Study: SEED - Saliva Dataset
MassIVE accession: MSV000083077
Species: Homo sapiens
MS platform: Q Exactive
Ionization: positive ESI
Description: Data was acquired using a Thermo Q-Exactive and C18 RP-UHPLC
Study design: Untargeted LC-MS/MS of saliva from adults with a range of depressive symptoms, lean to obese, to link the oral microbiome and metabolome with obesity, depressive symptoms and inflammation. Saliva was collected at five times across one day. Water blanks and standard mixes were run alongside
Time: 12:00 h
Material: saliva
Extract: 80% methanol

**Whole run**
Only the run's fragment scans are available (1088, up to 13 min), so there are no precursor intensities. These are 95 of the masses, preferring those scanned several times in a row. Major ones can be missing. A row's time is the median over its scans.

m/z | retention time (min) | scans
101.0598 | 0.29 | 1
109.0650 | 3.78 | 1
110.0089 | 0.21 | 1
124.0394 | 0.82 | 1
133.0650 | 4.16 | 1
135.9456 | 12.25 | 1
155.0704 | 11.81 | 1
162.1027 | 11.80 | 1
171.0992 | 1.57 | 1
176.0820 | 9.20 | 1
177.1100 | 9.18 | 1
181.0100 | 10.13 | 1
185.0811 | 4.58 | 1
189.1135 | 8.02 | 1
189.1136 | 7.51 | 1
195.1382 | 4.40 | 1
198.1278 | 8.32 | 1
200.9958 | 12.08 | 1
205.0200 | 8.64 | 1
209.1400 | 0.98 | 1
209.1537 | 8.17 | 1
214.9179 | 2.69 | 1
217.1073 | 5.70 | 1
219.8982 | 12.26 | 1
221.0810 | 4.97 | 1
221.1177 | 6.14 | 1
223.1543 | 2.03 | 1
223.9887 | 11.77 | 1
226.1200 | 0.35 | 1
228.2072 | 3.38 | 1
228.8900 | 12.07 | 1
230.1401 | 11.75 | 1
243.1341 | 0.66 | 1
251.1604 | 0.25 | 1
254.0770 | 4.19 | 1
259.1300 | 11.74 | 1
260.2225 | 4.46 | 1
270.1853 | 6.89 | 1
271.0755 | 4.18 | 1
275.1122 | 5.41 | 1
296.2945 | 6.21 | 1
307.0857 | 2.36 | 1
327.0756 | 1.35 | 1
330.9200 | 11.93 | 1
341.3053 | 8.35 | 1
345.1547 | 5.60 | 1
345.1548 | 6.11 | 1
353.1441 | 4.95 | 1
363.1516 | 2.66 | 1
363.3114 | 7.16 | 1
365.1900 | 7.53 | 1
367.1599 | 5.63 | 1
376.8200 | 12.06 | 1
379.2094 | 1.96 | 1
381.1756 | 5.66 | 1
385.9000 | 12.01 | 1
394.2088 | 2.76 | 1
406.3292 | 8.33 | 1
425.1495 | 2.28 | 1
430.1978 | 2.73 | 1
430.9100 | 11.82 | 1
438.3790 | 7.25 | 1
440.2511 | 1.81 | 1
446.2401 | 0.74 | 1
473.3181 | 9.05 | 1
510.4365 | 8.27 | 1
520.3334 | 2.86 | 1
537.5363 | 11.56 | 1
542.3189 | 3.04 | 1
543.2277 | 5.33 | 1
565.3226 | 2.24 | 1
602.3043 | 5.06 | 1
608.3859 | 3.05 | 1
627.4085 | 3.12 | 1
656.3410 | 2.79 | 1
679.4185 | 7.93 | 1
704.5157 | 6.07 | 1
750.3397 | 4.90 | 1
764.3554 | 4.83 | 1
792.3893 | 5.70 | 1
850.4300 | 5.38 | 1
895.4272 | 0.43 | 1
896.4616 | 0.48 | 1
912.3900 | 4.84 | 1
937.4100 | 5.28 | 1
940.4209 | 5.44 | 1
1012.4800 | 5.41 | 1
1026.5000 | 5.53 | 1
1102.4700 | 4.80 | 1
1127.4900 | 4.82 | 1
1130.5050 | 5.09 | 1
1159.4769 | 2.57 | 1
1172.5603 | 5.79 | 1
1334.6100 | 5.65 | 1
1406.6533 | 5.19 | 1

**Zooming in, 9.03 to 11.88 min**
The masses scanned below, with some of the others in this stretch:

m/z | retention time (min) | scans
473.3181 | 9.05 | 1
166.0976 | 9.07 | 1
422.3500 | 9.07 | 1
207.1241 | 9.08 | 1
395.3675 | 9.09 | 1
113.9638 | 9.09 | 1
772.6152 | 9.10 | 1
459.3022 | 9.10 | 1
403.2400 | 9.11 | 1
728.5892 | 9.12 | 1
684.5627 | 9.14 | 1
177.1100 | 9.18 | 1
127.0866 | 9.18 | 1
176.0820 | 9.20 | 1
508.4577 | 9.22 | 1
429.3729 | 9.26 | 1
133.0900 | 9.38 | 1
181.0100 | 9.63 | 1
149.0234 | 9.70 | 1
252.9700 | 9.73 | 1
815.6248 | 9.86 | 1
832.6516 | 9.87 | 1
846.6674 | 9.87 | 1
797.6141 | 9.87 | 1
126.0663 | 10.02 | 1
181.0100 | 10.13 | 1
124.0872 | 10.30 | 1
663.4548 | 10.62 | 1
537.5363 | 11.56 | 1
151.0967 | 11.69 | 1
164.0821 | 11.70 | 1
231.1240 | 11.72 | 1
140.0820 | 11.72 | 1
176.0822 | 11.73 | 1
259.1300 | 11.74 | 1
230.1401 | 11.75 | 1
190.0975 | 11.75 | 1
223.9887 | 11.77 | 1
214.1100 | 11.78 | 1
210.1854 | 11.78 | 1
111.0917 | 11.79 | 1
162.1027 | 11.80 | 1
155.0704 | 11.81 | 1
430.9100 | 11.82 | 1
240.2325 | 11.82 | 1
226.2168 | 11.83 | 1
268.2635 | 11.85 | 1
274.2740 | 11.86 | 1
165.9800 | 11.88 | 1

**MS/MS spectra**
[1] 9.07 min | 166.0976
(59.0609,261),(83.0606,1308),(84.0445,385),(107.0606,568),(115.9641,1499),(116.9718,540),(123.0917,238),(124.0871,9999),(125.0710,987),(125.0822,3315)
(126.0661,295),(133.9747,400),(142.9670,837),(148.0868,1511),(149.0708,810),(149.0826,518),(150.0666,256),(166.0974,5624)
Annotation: Ion C8H12N3O+, likely [M+H]+ of C8H11N3O; structure open. (p = 0.87).
Annotated peaks:
- 166.0974 C8H12N3O+ (precursor)
- 149.0708 C8H9N2O+
- 148.0868 C8H10N3+
- 125.0710 C6H9N2O+
- 124.0871 C6H10N3+
- 107.0606 C6H7N2+
- 83.0606 C4H7N2+
Ranked candidates for C8H11N3O [M+H]+:
- N-(2,5-dimethylpyrimidin-4-yl)acetamide, CC(=O)Nc1nc(C)ncc1C (in silico) 0.09
- CC(=O)Nc1cnc(C)nc1C (in silico) 0.04
- CC(=O)Nc1nc(C)cnc1C (in silico) 0.04
- none of these 0.83

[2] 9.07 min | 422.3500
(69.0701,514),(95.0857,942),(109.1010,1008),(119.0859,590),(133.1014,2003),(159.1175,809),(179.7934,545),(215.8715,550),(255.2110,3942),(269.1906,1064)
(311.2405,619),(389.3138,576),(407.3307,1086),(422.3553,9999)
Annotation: Best ion formula, uncertain: C30H45O+. The selected precursor is its M+1 isotope peak. (p = 0.68)

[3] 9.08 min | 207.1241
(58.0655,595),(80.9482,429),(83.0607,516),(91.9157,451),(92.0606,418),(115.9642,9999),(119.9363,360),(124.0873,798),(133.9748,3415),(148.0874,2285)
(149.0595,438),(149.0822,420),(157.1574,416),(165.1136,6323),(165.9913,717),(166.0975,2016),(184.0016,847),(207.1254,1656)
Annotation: Composition C10H15N4O+; not identified further. Much of the strong signal is not assigned to this ion.

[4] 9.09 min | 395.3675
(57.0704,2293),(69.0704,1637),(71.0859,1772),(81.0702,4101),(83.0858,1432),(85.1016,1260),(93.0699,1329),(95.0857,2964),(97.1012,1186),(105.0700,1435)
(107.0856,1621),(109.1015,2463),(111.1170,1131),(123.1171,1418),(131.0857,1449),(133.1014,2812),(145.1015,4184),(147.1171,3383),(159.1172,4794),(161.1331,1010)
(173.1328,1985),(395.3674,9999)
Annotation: Ion C29H47+, likely [M+H-2H2O]+ of C29H50O2; structure open. (p = 0.86). Likely class: Steroids and steroid derivatives.
Annotated peaks:
- 395.3674 C29H47+ (precursor)
- 173.1328 C13H17+
- 161.1331 C12H17+
- 159.1172 C12H15+
- 147.1171 C11H15+
- 145.1015 C11H13+
- 133.1014 C10H13+
- 131.0857 C10H11+
- 123.1171 C9H15+
- 111.1170 C8H15+
- 109.1015 C8H13+
- 107.0856 C8H11+
- 105.0700 C8H9+
- 97.1012 C7H13+
- 95.0857 C7H11+
- 93.0699 C7H9+
- 85.1016 C6H13+
- 83.0858 C6H11+
- 81.0702 C6H9+
- 71.0859 C5H11+
- 69.0704 C5H9+
- 57.0704 C4H9+

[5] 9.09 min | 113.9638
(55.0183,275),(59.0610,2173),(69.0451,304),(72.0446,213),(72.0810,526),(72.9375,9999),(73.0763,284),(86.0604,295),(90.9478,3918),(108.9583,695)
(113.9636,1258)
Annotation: Likely iron adduct ion: FeC2H4NO+. (p = 0.97)

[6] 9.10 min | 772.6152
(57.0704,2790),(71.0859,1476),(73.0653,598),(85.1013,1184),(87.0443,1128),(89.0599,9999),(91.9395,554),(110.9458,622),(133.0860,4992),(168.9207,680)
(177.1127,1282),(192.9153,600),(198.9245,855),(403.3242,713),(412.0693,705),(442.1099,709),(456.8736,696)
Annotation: [M+NH4]+ of C40H82O12; a weak lead is CCCCCCCCCCCCCCCCCCOCCOCCOCCOCCOCCOCCOCCOCCOCCOCCOCCO or something close to it. (p = 0.56). Likely class: Organooxygen compounds.
Annotated peaks:
- 177.1127 C8H17O4+
- 133.0860 C6H13O3+
- 89.0599 C4H9O2+
- 87.0443 C4H7O2+
- 85.1013 C6H13+
- 73.0653 C4H9O+
- 71.0859 C5H11+
- 57.0704 C4H9+

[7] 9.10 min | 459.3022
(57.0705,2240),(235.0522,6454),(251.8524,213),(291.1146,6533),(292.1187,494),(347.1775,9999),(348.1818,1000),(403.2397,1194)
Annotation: Ion C28H44O3P+, likely [M+H]+ of C28H43O3P; structure open. (p = 0.91). Likely class: Benzene and substituted derivatives.
Annotated peaks:
- 403.2397 C24H36O3P+
- 347.1775 C20H28O3P+
- 291.1146 C16H20O3P+
- 235.0522 C12H12O3P+
- 57.0705 C4H9+
Ranked candidates for C28H43O3P [M+H]+:
- bis(2,4-ditert-butylphenyl) hydrogen phosphite, CC(C)(C)c1ccc(OP(O)Oc2ccc(C(C)(C)C)cc2C(C)(C)C)c(C(C)(C)C)c1 0.49
- bis(3,5-ditert-butylphenyl) hydrogen phosphite, CC(C)(C)c1cc(OP(O)Oc2cc(C(C)(C)C)cc(C(C)(C)C)c2)cc(C(C)(C)C)c1 0.03
- bis(3,4-ditert-butylphenyl) hydrogen phosphite, CC(C)(C)c1ccc(OP(O)Oc2ccc(C(C)(C)C)c(C(C)(C)C)c2)cc1C(C)(C)C 0.03
- none of these 0.45

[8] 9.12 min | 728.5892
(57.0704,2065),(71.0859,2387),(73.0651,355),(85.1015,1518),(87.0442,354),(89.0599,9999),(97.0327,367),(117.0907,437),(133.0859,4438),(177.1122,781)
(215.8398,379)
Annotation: [M+NH4]+ of C38H78O11; a weak lead is CCCCCCCCCCCCCCCCCCOCCOCCOCCOCCOCCOCCOCCOCCOCCOCCO or something close to it. (p = 0.69). Likely class: Organooxygen compounds.
Annotated peaks:
- 117.0907 C6H13O2+
- 85.1015 C6H13+
- 71.0859 C5H11+
- 57.0704 C4H9+

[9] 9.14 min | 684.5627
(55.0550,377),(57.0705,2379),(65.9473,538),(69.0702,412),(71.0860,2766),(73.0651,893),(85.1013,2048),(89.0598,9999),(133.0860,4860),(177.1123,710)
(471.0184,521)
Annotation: [M+NH4]+ of C36H74O10; a weak lead is CCCCCCCCCCCCCCCCCCOCCOCCOCCOCCOCCOCCOCCOCCOCCO or something close to it. (p = 0.53). Likely class: Organooxygen compounds.
Annotated peaks:
- 85.1013 C6H13+
- 73.0651 C4H9O+
- 71.0860 C5H11+
- 69.0702 C5H9+
- 57.0705 C4H9+

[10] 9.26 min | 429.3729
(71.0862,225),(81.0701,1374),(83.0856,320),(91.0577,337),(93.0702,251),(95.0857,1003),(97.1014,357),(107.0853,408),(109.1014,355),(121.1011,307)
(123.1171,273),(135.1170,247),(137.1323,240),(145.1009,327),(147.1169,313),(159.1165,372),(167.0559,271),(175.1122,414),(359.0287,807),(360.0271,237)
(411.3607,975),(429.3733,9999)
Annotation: Ion C29H49O2+, likely [M+H]+ of C29H48O2; structure open. (p = 0.90).
Annotated peaks:
- 429.3733 C29H49O2+ (precursor)
- 175.1122 C12H15O+
- 159.1165 C12H15+
- 147.1169 C11H15+
- 145.1009 C11H13+
- 137.1323 C10H17+
- 135.1170 C10H15+
- 123.1171 C9H15+
- 121.1011 C9H13+
- 109.1014 C8H13+
- 107.0853 C8H11+
- 97.1014 C7H13+
- 95.0857 C7H11+
- 93.0702 C7H9+
- 83.0856 C6H11+
- 81.0701 C6H9+
- 71.0862 C5H11+
Ranked candidates for C29H48O2 [M+H]+:
- CCC(CCC(C)C1CCC2C3C(=O)C=C4CC(O)CCC4(C)C3CCC12C)C(C)C 0.46
- Stigmastane-3,6-dione, CCC(CCC(C)C1CCC2C3CC(=O)C4CC(=O)CCC4(C)C3CCC12C)C(C)C 0.08
- CCC(CCC(C)C1CCC2C3C(C=O)=C4CC(O)CCC4(C)C3CCC12C)C(C)C 0.04
- CCC(CCC(C)C1CCC2C3C(=O)C(=O)C4CCCCC4(C)C3CCC12C)C(C)C 0.03
- none of these 0.39

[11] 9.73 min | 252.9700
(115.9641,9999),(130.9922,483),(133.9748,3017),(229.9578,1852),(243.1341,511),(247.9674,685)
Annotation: Likely inorganic or metal-containing ion. (p = 0.80)

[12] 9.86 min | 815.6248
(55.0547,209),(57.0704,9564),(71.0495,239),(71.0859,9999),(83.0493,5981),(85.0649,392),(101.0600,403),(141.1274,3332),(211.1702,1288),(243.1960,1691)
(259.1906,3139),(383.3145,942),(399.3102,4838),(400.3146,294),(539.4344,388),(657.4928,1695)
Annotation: By mass alone: 141.1274 C9H17O+, 83.0493 C5H7O+, 71.0859 C5H11+, 57.0704 C4H9+. Formula: undetermined. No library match.

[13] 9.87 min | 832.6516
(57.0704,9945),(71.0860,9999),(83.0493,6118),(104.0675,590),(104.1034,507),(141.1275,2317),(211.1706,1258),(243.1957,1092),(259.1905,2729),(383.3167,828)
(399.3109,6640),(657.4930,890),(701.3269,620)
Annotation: By mass alone: 141.1275 C9H17O+, 83.0493 C5H7O+, 71.0860 C5H11+, 57.0704 C4H9+. Formula: undetermined. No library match.

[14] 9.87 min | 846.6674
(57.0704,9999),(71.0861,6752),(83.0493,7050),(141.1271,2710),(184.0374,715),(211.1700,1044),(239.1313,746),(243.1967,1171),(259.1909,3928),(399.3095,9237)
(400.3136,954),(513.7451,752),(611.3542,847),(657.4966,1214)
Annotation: By mass alone: 83.0493 C5H7O+, 71.0861 C5H11+, 57.0704 C4H9+. Formula: undetermined. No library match.

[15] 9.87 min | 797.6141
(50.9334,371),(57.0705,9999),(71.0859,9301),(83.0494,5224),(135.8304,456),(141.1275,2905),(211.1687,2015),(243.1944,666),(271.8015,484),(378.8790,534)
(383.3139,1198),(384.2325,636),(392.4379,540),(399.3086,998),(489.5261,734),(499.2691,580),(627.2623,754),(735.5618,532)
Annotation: By mass alone: 141.1275 C9H17O+, 83.0494 C5H7O+, 71.0859 C5H11+, 57.0705 C4H9+. Formula: undetermined. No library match.

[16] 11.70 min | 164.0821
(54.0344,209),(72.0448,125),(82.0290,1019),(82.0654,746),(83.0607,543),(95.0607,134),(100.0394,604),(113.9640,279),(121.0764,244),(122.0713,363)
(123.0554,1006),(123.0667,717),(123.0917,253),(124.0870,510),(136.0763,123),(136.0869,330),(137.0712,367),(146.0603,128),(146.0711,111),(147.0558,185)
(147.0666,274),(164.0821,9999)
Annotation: Composition C8H10N3O+; not identified further. (p = 0.95).
Annotated peaks:
- 164.0821 C8H10N3O+ (precursor)
- 147.0558 C8H7N2O+
- 146.0711 C8H8N3+
- 137.0712 C7H9N2O+
- 136.0869 C7H10N3+
- 123.0554 C6H7N2O+
- 122.0713 C6H8N3+
- 121.0764 C7H9N2+
- 95.0607 C5H7N2+
- 83.0607 C4H7N2+
- 82.0654 C5H8N+
- 82.0290 C4H4NO+
- 72.0448 C3H6NO+
- 54.0344 C3H4N+

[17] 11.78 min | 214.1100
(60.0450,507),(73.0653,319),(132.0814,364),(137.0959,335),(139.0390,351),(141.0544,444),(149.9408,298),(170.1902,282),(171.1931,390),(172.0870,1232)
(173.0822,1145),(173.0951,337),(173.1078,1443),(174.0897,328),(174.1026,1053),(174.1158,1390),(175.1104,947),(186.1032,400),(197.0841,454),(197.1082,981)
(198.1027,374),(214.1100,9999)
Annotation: Mass differences fit NH3 to 197.0841. By mass alone: 173.1078 C11H13N2+, 172.0870 C10H10N3+, 60.0450 C2H6NO+. Formula: undetermined. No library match.

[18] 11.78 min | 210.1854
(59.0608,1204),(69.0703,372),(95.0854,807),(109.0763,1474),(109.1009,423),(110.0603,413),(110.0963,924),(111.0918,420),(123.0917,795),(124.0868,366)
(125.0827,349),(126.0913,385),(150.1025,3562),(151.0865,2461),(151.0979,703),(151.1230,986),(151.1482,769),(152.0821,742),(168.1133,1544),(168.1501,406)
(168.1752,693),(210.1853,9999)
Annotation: Best ion formula, uncertain: C13H24NO+. A better scan would help confirm this.

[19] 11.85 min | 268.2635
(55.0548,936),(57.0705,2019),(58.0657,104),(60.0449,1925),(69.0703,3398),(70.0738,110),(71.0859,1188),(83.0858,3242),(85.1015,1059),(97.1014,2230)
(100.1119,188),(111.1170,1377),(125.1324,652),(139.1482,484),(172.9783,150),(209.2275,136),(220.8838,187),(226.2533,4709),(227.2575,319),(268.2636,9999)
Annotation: Best ion formula, uncertain: C17H34NO+. (p = 0.88).
Annotated peaks:
- 268.2636 C17H34NO+ (precursor)
- 226.2533 C15H32N+
- 139.1482 C10H19+
- 125.1324 C9H17+
- 111.1170 C8H15+
- 97.1014 C7H13+
- 85.1015 C6H13+
- 83.0858 C6H11+
- 71.0859 C5H11+
- 69.0703 C5H9+
- 60.0449 C2H6NO+
- 57.0705 C4H9+
- 55.0548 C4H7+

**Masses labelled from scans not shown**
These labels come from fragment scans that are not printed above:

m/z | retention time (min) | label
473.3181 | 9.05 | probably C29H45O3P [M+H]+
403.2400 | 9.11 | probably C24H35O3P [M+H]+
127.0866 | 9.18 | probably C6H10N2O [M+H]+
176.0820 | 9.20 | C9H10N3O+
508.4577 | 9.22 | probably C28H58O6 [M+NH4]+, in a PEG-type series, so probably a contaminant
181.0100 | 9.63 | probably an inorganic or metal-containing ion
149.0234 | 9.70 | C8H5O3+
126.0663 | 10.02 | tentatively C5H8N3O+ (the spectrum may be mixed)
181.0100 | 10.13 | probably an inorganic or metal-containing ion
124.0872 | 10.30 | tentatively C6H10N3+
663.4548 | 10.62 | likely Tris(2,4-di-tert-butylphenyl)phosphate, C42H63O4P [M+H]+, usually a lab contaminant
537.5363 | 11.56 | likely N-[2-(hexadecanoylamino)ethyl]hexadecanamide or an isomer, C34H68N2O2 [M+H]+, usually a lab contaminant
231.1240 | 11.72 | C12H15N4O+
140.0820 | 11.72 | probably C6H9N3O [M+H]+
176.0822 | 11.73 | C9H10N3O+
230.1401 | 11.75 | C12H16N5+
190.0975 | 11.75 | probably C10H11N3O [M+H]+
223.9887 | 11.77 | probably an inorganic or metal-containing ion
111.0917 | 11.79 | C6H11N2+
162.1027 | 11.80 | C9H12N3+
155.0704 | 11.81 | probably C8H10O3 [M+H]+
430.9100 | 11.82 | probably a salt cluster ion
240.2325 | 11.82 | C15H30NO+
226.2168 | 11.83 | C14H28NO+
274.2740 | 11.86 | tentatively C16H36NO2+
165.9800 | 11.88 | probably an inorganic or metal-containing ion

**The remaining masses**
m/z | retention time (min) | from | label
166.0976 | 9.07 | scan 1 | probably C8H11N3O [M+H]+
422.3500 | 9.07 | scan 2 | perhaps an isotope peak of C30H45O+
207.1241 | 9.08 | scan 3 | probably C10H15N4O+ (the spectrum may be mixed)
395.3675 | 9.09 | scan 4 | probably C29H50O2 [M+H-2H2O]+
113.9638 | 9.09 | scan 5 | probably an iron adduct ion
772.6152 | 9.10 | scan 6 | tentatively CCCCCCCCCCCCCCCCCCOCCOCCOCCOCCOCCOCCOCCOCCOCCOCCOCCO or an isomer, C40H82O12 [M+NH4]+, usually a lab contaminant
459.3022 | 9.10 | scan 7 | probably C28H43O3P [M+H]+
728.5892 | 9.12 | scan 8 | tentatively CCCCCCCCCCCCCCCCCCOCCOCCOCCOCCOCCOCCOCCOCCOCCOCCO or an isomer, C38H78O11 [M+NH4]+, usually a lab contaminant
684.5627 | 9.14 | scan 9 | tentatively CCCCCCCCCCCCCCCCCCOCCOCCOCCOCCOCCOCCOCCOCCOCCO or an isomer, C36H74O10 [M+NH4]+, usually a lab contaminant
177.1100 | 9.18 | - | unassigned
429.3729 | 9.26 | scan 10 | probably C29H48O2 [M+H]+
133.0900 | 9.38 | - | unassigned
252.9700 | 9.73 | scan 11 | probably an inorganic or metal-containing ion
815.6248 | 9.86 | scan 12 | unassigned
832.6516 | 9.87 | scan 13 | unassigned
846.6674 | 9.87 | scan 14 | unassigned
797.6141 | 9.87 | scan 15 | unassigned
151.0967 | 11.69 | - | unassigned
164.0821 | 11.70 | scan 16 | C8H10N3O+
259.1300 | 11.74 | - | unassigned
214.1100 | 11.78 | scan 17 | unassigned
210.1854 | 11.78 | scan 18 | tentatively C13H24NO+
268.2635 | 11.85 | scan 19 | tentatively C17H34NO+